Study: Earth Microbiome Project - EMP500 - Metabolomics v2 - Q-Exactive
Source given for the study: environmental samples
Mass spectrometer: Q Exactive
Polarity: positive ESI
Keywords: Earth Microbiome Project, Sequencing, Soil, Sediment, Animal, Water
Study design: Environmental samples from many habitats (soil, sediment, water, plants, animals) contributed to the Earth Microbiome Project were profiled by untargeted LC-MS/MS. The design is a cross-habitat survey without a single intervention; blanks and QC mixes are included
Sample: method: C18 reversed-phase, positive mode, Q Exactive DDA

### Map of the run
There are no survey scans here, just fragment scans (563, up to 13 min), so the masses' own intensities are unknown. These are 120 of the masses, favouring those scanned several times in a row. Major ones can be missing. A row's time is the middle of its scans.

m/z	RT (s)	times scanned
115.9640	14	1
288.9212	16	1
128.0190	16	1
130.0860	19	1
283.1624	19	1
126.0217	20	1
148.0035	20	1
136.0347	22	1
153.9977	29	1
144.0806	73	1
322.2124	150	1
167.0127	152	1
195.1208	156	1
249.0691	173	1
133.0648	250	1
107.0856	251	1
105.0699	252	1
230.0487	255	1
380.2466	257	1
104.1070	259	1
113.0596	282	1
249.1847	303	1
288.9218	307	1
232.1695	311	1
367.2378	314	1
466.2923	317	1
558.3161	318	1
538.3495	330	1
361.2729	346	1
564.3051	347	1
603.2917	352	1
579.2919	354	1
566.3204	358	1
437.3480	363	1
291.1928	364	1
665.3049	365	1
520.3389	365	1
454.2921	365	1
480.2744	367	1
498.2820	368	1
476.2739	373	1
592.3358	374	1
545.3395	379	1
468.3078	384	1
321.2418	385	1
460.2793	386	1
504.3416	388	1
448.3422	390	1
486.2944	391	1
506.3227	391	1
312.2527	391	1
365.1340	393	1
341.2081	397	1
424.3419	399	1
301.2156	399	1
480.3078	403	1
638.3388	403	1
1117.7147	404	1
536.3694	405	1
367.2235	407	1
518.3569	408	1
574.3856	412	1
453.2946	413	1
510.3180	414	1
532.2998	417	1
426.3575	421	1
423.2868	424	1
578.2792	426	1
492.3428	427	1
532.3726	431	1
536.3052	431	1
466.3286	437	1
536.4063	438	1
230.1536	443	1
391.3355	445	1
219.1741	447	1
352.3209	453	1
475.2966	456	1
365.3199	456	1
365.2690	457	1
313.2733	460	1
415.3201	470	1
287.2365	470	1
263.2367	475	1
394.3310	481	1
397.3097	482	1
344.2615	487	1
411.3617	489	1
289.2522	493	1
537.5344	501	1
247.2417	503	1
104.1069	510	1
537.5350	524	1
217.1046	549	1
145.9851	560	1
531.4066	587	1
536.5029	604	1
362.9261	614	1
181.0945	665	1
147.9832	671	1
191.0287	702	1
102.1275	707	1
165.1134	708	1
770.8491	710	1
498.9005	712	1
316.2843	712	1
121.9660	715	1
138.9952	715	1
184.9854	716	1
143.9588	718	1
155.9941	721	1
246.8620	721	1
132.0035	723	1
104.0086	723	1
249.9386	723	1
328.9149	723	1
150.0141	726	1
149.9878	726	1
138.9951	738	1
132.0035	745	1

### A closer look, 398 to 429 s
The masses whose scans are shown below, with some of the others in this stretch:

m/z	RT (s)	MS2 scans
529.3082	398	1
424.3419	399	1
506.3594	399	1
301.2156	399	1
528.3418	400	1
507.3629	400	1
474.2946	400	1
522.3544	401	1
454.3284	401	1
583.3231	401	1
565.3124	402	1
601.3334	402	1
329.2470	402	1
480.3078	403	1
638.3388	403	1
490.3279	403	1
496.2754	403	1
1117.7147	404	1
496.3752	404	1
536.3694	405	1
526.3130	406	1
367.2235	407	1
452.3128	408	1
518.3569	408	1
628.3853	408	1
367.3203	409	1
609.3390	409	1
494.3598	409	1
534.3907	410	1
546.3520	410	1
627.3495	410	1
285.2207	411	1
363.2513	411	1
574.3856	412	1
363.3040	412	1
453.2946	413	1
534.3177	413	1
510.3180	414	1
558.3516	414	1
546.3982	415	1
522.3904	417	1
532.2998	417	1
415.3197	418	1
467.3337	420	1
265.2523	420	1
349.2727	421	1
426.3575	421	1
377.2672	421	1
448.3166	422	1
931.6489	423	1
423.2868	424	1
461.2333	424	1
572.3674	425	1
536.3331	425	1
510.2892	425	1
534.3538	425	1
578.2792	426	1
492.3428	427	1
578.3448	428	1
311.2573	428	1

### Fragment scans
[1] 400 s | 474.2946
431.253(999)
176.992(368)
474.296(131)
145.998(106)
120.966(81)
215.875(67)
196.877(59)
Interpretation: Tentatively the lipid LPE O-17:1 (C22H46NO6P, [M+Na]+).
Peaks: 145.998: C2H6NNaO3P+; 176.992: C3H7NaO5P+; 431.253: C20H41NaO6P+ (C2H5N lost); 474.296: precursor

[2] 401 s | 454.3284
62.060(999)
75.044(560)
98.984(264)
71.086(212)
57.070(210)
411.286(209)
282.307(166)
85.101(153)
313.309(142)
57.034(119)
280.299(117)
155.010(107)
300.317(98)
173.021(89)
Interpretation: Tentatively the lipid LPE O-17:0 (C22H48NO6P, [M+H]+).
Peaks: 57.034: C3H5O+; 57.070: C4H9+; 62.060: C2H8NO+; 71.086: C5H11+; 75.044: C3H7O2+; 85.101: C6H13+; 98.984: H4O4P+; 155.010: C3H8O5P+; 173.021: C3H10O6P+; 280.299: C19H38N+; 313.309: C20H41O2+ (C2H8NO4P lost); 411.286: C20H44O6P+ (C2H5N lost)

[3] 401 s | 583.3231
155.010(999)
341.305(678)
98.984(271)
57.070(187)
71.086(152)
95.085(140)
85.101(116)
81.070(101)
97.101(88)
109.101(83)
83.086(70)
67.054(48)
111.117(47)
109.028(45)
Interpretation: Likely the lipid LPI 18:0 (C27H53O12P, [M+H-H2O]+).
Peaks: 57.070: C4H9+; 67.054: C5H7+; 71.086: C5H11+; 81.070: C6H9+; 83.086: C6H11+; 85.101: C6H13+; 95.085: C7H11+; 97.101: C7H13+; 98.984: H4O4P+; 109.028: C6H5O2+; 109.101: C8H13+; 111.117: C8H15+; 155.010: C3H8O5P+; 341.305: C21H41O3+

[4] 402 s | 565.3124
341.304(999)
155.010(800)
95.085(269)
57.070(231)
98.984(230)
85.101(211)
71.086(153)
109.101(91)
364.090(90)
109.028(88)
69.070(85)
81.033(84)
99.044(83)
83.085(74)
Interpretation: Comes out with scan 3, and together they fit one molecule, C27H53O12P, as [M+H-H2O]+ there and [M+H-2H2O]+ here. Likely the lipid LPI 18:0 (C27H53O12P, [M+H-2H2O]+).
Peaks: 57.070: C4H9+; 69.070: C5H9+; 71.086: C5H11+; 81.033: C5H5O+; 83.085: C6H11+; 85.101: C6H13+; 95.085: C7H11+; 98.984: H4O4P+; 99.044: C5H7O2+; 109.028: C6H5O2+; 109.101: C8H13+; 155.010: C3H8O5P+; 341.304: C21H41O3+

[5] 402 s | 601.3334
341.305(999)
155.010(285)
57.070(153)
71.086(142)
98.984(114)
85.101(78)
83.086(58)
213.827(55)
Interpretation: Comes out with scan 3, and the two masses fit one molecule, C27H53O12P, as [M+H-H2O]+ there and [M+H]+ here. Likely the lipid LPI 18:0 (C27H53O12P, [M+H]+).
Peaks: 57.070: C4H9+; 71.086: C5H11+; 83.086: C6H11+; 85.101: C6H13+; 98.984: H4O4P+; 155.010: C3H8O5P+; 341.305: C21H41O3+

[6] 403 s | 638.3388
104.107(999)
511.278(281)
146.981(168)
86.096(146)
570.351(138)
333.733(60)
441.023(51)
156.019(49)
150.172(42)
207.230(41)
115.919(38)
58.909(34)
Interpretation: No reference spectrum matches. No confident formula. Low-mass fragments fit 104.107 C5H14NO+, 86.096 C5H12N+. Possible markers: 104.107 (choline).

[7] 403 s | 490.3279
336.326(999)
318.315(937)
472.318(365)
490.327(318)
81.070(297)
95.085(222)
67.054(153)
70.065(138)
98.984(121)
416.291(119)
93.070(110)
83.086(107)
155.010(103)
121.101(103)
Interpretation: Ion C25H49NO6P+, likely [M+H]+ of C25H48NO6P; structure open. Likely class: Glycerophospholipids.
Structure candidates for C25H48NO6P [M+H]+, most likely first: CCCCCC=CCC=CCC=CCCCCCCCNCCOP(=O)(O)OCC(O)CO (in silico) 0.06; not listed 0.94
Peaks: 67.054: C5H7+; 70.065: C4H8N+; 81.070: C6H9+; 83.086: C6H11+; 93.070: C7H9+; 95.085: C7H11+; 98.984: H4O4P+; 121.101: C9H13+; 155.010: C3H8O5P+; 318.315: C22H40N+ (C3H9O6P lost); 336.326: C22H42NO+ (C3H7O5P lost); 416.291: C22H43NO4P+ (C3H6O2 lost); 472.318: C25H47NO5P+ (H2O lost); 490.327: precursor

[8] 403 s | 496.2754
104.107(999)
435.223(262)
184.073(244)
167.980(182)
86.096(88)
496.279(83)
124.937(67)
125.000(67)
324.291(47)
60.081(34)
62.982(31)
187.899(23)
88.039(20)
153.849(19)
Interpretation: Comes out with scan 1, and the two masses fit one molecule, C22H46NO6P, as [M+Na]+ there and [M+2Na-H]+ here. Going by this scan only: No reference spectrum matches. No confident formula. Low-mass fragments fit 104.107 C5H14NO+, 86.096 C5H12N+. Possible markers: 104.107 (choline).

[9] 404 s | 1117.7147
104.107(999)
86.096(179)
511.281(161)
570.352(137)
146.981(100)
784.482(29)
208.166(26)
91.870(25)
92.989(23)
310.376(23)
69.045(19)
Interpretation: Tentatively the lipid LPC 20:2 (C28H54NO7P, [2M+Na]+). This ion alone may not settle the call.
Peaks: 86.096: C5H12N+; 104.107: C5H14NO+; 146.981: C2H5NaO4P+

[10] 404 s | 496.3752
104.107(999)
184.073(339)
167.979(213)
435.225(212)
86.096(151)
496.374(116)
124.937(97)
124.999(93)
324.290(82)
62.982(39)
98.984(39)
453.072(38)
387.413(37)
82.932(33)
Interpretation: Likely the lipid LPC O-17:0 (C25H54NO6P, [M+H]+).
Peaks: 86.096: C5H12N+; 104.107: C5H14NO+; 124.999: C2H6O4P+; 184.073: C5H15NO4P+; 496.374: precursor

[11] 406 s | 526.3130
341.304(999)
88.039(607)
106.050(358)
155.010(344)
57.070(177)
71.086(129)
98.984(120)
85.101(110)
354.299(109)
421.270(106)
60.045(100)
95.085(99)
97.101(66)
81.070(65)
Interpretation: Tentatively the lipid LPS 18:0 (C24H48NO9P, [M+H]+).
Peaks: 57.070: C4H9+; 60.045: C2H6NO+; 71.086: C5H11+; 81.070: C6H9+; 85.101: C6H13+; 88.039: C3H6NO2+; 95.085: C7H11+; 97.101: C7H13+; 98.984: H4O4P+; 106.050: C3H8NO3+; 155.010: C3H8O5P+; 341.304: C21H41O3+ (C3H8NO6P lost); 354.299: C21H40NO3+ (C3H9O6P lost); 421.270: C21H42O6P+ (C3H7NO3 lost)

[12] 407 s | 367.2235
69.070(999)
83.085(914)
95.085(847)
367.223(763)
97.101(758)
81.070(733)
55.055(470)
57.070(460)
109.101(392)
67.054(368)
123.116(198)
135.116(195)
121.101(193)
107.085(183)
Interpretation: Ion C22H32NaO3+; neutral C22H32O3, RDBE 7; structure open.
Peaks: 55.055: C4H7+; 57.070: C4H9+; 67.054: C5H7+; 69.070: C5H9+; 81.070: C6H9+; 83.085: C6H11+; 95.085: C7H11+; 97.101: C7H13+; 107.085: C8H11+; 109.101: C8H13+; 121.101: C9H13+; 123.116: C9H15+; 135.116: C10H15+; 367.223: precursor

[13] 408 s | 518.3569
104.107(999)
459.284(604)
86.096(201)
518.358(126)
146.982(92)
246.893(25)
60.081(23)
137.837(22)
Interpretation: Elutes with scan 10, and the two masses fit one molecule, C25H54NO6P, as [M+H]+ there and [M+Na]+ here. Likely the lipid LPC O-17:0 (C25H54NO6P, [M+Na]+).
Peaks: 86.096: C5H12N+; 104.107: C5H14NO+; 146.982: C2H5NaO4P+; 459.284: C22H45NaO6P+ (C3H9N lost); 518.358: precursor

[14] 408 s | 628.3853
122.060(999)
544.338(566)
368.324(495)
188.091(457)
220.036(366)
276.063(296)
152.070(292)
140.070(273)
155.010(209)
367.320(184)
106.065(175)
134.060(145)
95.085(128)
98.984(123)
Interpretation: Ion C32H55N5NaO4S+, likely [M+Na]+ of C32H55N5O4S; structure open. This ion alone may not settle the call.
Peaks: 95.085: C7H11+; 106.065: C7H8N+; 122.060: C7H8NO+; 134.060: C8H8NO+; 140.070: C7H10NO2+; 152.070: C8H10NO2+; 367.320: C23H43O3+; 368.324: C19H43N3NaO2+

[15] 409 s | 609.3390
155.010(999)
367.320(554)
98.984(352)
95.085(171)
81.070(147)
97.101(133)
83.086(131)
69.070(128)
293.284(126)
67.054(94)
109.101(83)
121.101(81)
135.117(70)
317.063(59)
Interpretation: Likely the lipid LPI 20:1 (C29H55O12P, [M+H-H2O]+).
Peaks: 67.054: C5H7+; 69.070: C5H9+; 81.070: C6H9+; 83.086: C6H11+; 95.085: C7H11+; 97.101: C7H13+; 98.984: H4O4P+; 109.101: C8H13+; 121.101: C9H13+; 135.117: C10H15+; 155.010: C3H8O5P+; 293.284: C20H37O+; 317.063: C9H18O10P+; 367.320: C23H43O3+

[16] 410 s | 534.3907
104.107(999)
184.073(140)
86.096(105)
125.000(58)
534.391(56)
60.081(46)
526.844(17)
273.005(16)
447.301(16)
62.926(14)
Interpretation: The ion is C28H57NO6P+. Likely class: Glycerophospholipids.
Peaks: 60.081: C3H10N+; 86.096: C5H12N+; 104.107: C5H14NO+; 125.000: C2H6O4P+; 184.073: C5H15NO4P+; 534.391: precursor

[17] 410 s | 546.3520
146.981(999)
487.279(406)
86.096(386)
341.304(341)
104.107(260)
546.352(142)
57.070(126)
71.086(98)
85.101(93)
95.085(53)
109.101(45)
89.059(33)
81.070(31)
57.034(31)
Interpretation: Ion C26H54NNaO7P+, likely [M+Na]+ of C26H54NO7P; structure open. Likely class: Glycerophospholipids.
Peaks: 57.070: C4H9+; 71.086: C5H11+; 85.101: C6H13+; 86.096: C5H12N+; 95.085: C7H11+; 104.107: C5H14NO+; 109.101: C8H13+; 146.981: C2H5NaO4P+; 341.304: C21H41O3+; 487.279: C23H45NaO7P+ (C3H9N lost); 546.352: precursor

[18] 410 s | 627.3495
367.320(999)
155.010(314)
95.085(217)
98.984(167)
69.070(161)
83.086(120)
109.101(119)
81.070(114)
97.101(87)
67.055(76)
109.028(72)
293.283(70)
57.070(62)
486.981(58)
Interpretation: Comes out with scan 15, and together they fit one molecule, C29H55O12P, as [M+H-H2O]+ there and [M+H]+ here. Likely the lipid LPI 20:1 (C29H55O12P, [M+H]+).
Peaks: 57.070: C4H9+; 67.055: C5H7+; 69.070: C5H9+; 81.070: C6H9+; 83.086: C6H11+; 95.085: C7H11+; 97.101: C7H13+; 98.984: H4O4P+; 109.028: C6H5O2+; 109.101: C8H13+; 155.010: C3H8O5P+; 293.283: C20H37O+; 367.320: C23H43O3+

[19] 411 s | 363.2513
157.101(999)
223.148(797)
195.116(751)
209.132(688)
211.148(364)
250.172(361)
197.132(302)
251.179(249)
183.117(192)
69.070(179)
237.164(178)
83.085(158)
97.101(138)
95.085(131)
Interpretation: Ion formula probably C22H35O4+. This scan alone may not settle the call.
Peaks: 69.070: C5H9+; 83.085: C6H11+; 95.085: C7H11+; 97.101: C7H13+; 157.101: C12H13+; 183.117: C14H15+; 195.116: C15H15+; 197.132: C15H17+; 250.172: C19H22+•; 251.179: C19H23+

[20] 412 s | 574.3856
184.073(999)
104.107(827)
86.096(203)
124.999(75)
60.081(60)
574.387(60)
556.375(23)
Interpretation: Fragments are those of a lysophosphatidylcholine. Mass fits LPC 22:3, C30H56NO7P, as [M+H]+. The chain is known only by its carbons and double bonds.
Peaks: 60.081: C3H10N+; 86.096: C5H12N+; 104.107: C5H14NO+; 124.999: C2H6O4P+; 184.073: C5H15NO4P+; 574.387: precursor

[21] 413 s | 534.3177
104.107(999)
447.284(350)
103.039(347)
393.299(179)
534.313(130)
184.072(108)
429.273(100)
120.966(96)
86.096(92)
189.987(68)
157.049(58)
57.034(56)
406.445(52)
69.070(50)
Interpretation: Ion formula probably C24H50NNaO8P+. This ion alone may not settle the call.
Peaks: 57.034: C3H5O+; 69.070: C5H9+; 86.096: C5H12N+; 103.039: C4H7O3+; 104.107: C5H14NO+; 157.049: C7H9O4+; 189.987: C3H6NNaO5P+; 429.273: C21H43NaO5P+ (C3H7NO3 lost); 447.284: C21H45NaO6P+ (C3H5NO2 lost); 534.313: precursor

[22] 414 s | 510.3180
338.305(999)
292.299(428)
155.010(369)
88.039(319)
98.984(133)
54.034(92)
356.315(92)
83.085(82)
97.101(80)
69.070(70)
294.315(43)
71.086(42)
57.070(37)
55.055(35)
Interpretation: [M+H]+ of C24H48NO8P; a weak lead is CCCCCCCCC=CCCCCCCCCNC(COP(=O)(O)OCC(O)CO)C(=O)O or something close to it. Likely class: Glycerophospholipids.
Peaks: 54.034: C3H4N+; 69.070: C5H9+; 71.086: C5H11+; 83.085: C6H11+; 88.039: C3H6NO2+; 97.101: C7H13+; 98.984: H4O4P+; 155.010: C3H8O5P+; 292.299: C20H38N+; 294.315: C20H40N+; 338.305: C21H40NO2+ (C3H9O6P lost); 356.315: C21H42NO3+ (C3H7O5P lost)

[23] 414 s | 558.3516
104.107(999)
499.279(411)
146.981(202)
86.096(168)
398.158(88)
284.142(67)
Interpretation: Tentatively the lipid LPC 19:1 (C27H54NO7P, [M+Na]+).
Peaks: 86.096: C5H12N+; 104.107: C5H14NO+; 146.981: C2H5NaO4P+; 499.279: C24H45NaO7P+ (C3H9N lost)

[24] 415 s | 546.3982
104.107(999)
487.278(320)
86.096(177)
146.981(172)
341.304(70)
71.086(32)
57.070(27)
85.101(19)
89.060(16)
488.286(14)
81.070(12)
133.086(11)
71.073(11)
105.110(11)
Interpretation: Ion formula probably C29H56NO8+. This scan alone may not settle the call.
Peaks: 341.304: C21H41O3+

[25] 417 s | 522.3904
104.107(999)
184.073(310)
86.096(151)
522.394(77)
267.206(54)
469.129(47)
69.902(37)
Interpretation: [M+H]+ of LPC O-19:1, C27H56NO6P.
Peaks: 86.096: C5H12N+; 104.107: C5H14NO+; 184.073: C5H15NO4P+; 522.394: precursor

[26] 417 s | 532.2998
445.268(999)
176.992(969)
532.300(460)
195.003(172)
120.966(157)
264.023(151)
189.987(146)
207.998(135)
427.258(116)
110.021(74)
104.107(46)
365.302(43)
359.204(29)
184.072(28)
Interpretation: Comes out with scan 22, and together they fit one molecule, C24H48NO8P, as [M+H]+ there and [M+Na]+ here. Tentatively the lipid LPS O-18:1 (C24H48NO8P, [M+Na]+).
Peaks: 104.107: C5H14NO+; 110.021: C3H5NNaO2+; 176.992: C3H7NaO5P+; 189.987: C3H6NNaO5P+; 195.003: C3H9NaO6P+; 207.998: C3H8NNaO6P+; 264.023: C6H12NNaO7P+; 365.302: C21H42NaO3+ (C3H6NO5P lost); 427.258: C21H41NaO5P+ (C3H7NO3 lost); 445.268: C21H43NaO6P+ (C3H5NO2 lost); 532.300: precursor

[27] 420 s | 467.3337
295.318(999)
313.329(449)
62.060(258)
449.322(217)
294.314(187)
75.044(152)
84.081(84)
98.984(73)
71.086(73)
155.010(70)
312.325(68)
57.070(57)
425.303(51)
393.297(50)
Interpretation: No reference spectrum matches. No confident formula. Low-mass fragments fit 84.081 C5H10N+, 75.044 C3H7O2+, 71.086 C5H11+, 62.060 C2H8NO+, 57.070 C4H9+.

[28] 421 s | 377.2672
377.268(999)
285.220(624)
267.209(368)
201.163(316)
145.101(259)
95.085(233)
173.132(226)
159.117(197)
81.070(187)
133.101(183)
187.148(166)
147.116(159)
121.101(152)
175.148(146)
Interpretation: Likely the lipid MG 20:5 (C23H36O4, [M+H]+).
Peaks: 81.070: C6H9+; 95.085: C7H11+; 121.101: C9H13+; 133.101: C10H13+; 145.101: C11H13+; 147.116: C11H15+; 159.117: C12H15+; 173.132: C13H17+; 175.148: C13H19+; 187.148: C14H19+ (C9H18O4 lost); 201.163: C15H21+ (C8H16O4 lost); 285.220: C20H29O+ (C3H8O3 lost); 377.268: precursor

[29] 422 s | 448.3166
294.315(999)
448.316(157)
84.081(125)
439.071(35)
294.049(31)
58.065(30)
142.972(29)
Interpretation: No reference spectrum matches. Candidate ion formulas, none certain: C25H42N3O4+, score 0.72. Top candidate: [M+H]+ of C25H41N3O4. Low-mass fragments fit 84.081 C5H10N+.

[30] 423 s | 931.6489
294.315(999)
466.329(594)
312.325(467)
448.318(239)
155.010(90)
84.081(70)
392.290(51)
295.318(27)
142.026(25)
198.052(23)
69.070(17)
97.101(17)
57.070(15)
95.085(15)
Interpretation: Ion formula probably C46H97N2O12P2+.
Peaks: 84.081: C5H10N+; 155.010: C3H8O5P+; 294.315: C20H40N+; 312.325: C20H42NO+; 448.318: C23H47NO5P+; 466.329: C23H49NO6P+

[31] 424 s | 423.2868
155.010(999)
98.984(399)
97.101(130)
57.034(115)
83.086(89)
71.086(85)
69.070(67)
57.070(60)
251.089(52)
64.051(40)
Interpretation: Tentatively the lipid LPA O-18:1 (C21H43O6P, [M+H]+).
Peaks: 57.034: C3H5O+; 57.070: C4H9+; 69.070: C5H9+; 71.086: C5H11+; 83.086: C6H11+; 97.101: C7H13+; 98.984: H4O4P+; 155.010: C3H8O5P+

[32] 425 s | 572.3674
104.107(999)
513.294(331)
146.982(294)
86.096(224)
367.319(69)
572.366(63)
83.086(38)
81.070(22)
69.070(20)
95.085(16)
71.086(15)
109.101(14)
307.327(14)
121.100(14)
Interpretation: Ion C28H56NNaO7P+, likely [M+Na]+ of C28H56NO7P; structure open. Likely class: Glycerophospholipids.
Peaks: 86.096: C5H12N+; 104.107: C5H14NO+; 146.982: C2H5NaO4P+; 367.319: C23H43O3+; 513.294: C25H47NaO7P+ (C3H9N lost); 572.366: precursor

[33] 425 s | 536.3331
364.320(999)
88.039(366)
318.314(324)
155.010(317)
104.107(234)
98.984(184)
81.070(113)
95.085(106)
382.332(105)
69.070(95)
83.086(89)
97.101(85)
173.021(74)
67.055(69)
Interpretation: Tentatively the lipid LPS O-20:2 (C26H50NO8P, [M+H]+).
Peaks: 67.055: C5H7+; 69.070: C5H9+; 81.070: C6H9+; 83.086: C6H11+; 88.039: C3H6NO2+; 95.085: C7H11+; 97.101: C7H13+; 98.984: H4O4P+; 104.107: C5H14NO+; 155.010: C3H8O5P+; 173.021: C3H10O6P+; 318.314: C22H40N+; 364.320: C23H42NO2+ (C3H9O6P lost); 382.332: C23H44NO3+ (C3H7O5P lost)

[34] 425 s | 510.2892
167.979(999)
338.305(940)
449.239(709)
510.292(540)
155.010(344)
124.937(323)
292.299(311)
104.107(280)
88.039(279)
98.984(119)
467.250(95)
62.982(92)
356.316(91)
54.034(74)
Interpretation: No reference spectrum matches. No confident formula. Low-mass fragments fit 104.107 C5H14NO+, 88.039 C3H6NO2+. Possible markers: 104.107 (choline).

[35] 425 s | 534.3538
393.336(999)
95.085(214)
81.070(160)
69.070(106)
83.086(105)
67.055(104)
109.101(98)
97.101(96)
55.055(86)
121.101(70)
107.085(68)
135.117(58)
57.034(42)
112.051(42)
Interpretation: Fragments are those of a lysophosphatidylethanolamine. Mass fits LPE 22:2, C27H52NO7P, as [M+H]+. The chain is known only by its carbons and double bonds.
Peaks: 55.055: C4H7+; 57.034: C3H5O+; 67.055: C5H7+; 69.070: C5H9+; 81.070: C6H9+; 83.086: C6H11+; 95.085: C7H11+; 97.101: C7H13+; 107.085: C8H11+; 109.101: C8H13+; 121.101: C9H13+; 135.117: C10H15+; 393.336: C25H45O3+ (C2H8NO4P lost)

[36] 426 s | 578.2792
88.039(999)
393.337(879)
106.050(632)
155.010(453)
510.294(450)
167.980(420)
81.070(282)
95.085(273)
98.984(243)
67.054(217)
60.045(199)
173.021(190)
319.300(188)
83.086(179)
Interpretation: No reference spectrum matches. No confident formula. Low-mass fragments fit 106.050 C3H8NO3+, 95.085 C7H11+, 88.039 C3H6NO2+, 83.086 C6H11+, 81.070 C6H9+, 67.054 C5H7+, 60.045 C2H6NO+.

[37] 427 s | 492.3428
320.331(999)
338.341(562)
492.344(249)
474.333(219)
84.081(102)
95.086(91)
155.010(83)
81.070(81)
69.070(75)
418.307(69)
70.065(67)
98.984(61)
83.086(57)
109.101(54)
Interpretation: [M+H]+ of LPE O-20:2, C25H50NO6P.
Peaks: 69.070: C5H9+; 70.065: C4H8N+; 81.070: C6H9+; 83.086: C6H11+; 84.081: C5H10N+; 95.086: C7H11+; 98.984: H4O4P+; 109.101: C8H13+; 155.010: C3H8O5P+; 320.331: C22H42N+ (C3H9O6P lost); 338.341: C22H44NO+ (C3H7O5P lost); 418.307: C22H45NO4P+ (C3H6O2 lost); 474.333: C25H49NO5P+ (H2O lost); 492.344: precursor

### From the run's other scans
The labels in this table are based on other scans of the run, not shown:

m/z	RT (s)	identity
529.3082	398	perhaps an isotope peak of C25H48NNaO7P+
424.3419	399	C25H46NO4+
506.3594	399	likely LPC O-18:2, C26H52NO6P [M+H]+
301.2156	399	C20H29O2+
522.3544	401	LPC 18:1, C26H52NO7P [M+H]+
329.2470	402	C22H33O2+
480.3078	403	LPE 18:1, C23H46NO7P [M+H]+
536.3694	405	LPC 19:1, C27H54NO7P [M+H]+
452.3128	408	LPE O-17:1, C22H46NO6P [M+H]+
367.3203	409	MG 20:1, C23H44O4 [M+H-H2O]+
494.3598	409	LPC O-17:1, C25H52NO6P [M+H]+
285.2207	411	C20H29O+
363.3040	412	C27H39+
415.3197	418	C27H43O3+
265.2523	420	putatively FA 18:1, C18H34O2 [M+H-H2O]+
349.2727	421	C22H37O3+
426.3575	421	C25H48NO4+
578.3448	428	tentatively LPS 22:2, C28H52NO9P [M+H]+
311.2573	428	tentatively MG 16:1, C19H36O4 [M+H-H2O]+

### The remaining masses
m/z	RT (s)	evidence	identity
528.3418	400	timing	probably [M+Na]+ of the molecule that gives 506.3594 (likely LPC O-18:2)
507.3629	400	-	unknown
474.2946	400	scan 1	tentatively LPE O-17:1, C22H46NO6P [M+Na]+
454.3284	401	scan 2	tentatively LPE O-17:0, C22H48NO6P [M+H]+
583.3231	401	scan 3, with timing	probably [M+H-H2O]+ of the molecule that gives 601.3334 (likely LPI 18:0)
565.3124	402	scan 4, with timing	probably [M+H-2H2O]+ of the molecule that gives 601.3334 (likely LPI 18:0)
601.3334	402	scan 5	likely LPI 18:0, C27H53O12P [M+H]+
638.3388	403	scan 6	unknown
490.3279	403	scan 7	probably C25H48NO6P [M+H]+
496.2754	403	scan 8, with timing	probably [M+2Na-H]+ of the molecule that gives 452.3128 (LPE O-17:1)
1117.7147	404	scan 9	tentatively LPC 20:2, C28H54NO7P [2M+Na]+
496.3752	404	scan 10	likely LPC O-17:0, C25H54NO6P [M+H]+
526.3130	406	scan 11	tentatively LPS 18:0, C24H48NO9P [M+H]+
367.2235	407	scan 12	C22H32NaO3+
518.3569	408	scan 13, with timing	probably [M+Na]+ of the molecule that gives 496.3752 (likely LPC O-17:0)
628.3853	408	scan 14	probably C32H55N5O4S [M+Na]+
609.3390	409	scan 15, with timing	probably [M+H-H2O]+ of the molecule that gives 627.3495 (likely LPI 20:1)
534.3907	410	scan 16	C28H57NO6P+
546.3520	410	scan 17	probably C26H54NO7P [M+Na]+
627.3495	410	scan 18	likely LPI 20:1, C29H55O12P [M+H]+
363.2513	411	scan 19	tentatively C22H35O4+
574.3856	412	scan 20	LPC 22:3, C30H56NO7P [M+H]+
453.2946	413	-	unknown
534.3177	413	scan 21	tentatively C24H50NNaO8P+
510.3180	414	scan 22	tentatively CCCCCCCCC=CCCCCCCCCNC(COP(=O)(O)OCC(O)CO)C(=O)O or an isomer, C24H48NO8P [M+H]+
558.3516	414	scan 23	tentatively LPC 19:1, C27H54NO7P [M+Na]+
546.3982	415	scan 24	tentatively C29H56NO8+
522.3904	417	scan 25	LPC O-19:1, C27H56NO6P [M+H]+
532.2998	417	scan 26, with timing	probably [M+Na]+ of the molecule that gives 510.3180 (C24H48NO8P)
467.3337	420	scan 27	unknown
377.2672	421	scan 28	likely MG 20:5, C23H36O4 [M+H]+
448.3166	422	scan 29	unknown
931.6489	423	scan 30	tentatively C46H97N2O12P2+
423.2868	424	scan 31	tentatively LPA O-18:1, C21H43O6P [M+H]+
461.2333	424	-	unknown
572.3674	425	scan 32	probably C28H56NO7P [M+Na]+
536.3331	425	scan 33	tentatively LPS O-20:2, C26H50NO8P [M+H]+
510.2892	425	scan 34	unknown
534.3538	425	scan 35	LPE 22:2, C27H52NO7P [M+H]+
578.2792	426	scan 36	unknown
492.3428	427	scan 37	LPE O-20:2, C25H50NO6P [M+H]+

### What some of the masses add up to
- At 399 s, 2 masses probably come from one molecule, likely LPC O-18:2 (C26H52NO6P): 506.3594 [M+H]+ and 528.3418 [M+Na]+.
- At 402 s, 3 masses probably come from one molecule, likely LPI 18:0 (C27H53O12P): 601.3334 [M+H]+, 583.3231 [M+H-H2O]+ and 565.3124 [M+H-2H2O]+.
- At 404 s, 2 masses probably come from one molecule, likely LPC O-17:0 (C25H54NO6P): 496.3752 [M+H]+ and 518.3569 [M+Na]+.
- At 408 s, 2 masses probably come from one molecule, LPE O-17:1 (C22H46NO6P): 452.3128 [M+H]+ and 496.2754 [M+2Na-H]+.
- At 410 s, 2 masses probably come from one molecule, likely LPI 20:1 (C29H55O12P): 627.3495 [M+H]+ and 609.3390 [M+H-H2O]+.
- At 414 s, 2 masses probably come from one molecule, tentatively CCCCCCCCC=CCCCCCCCCNC(COP(=O)(O)OCC(O)CO)C(=O)O or an isomer (C24H48NO8P): 510.3180 [M+H]+ and 532.2998 [M+Na]+.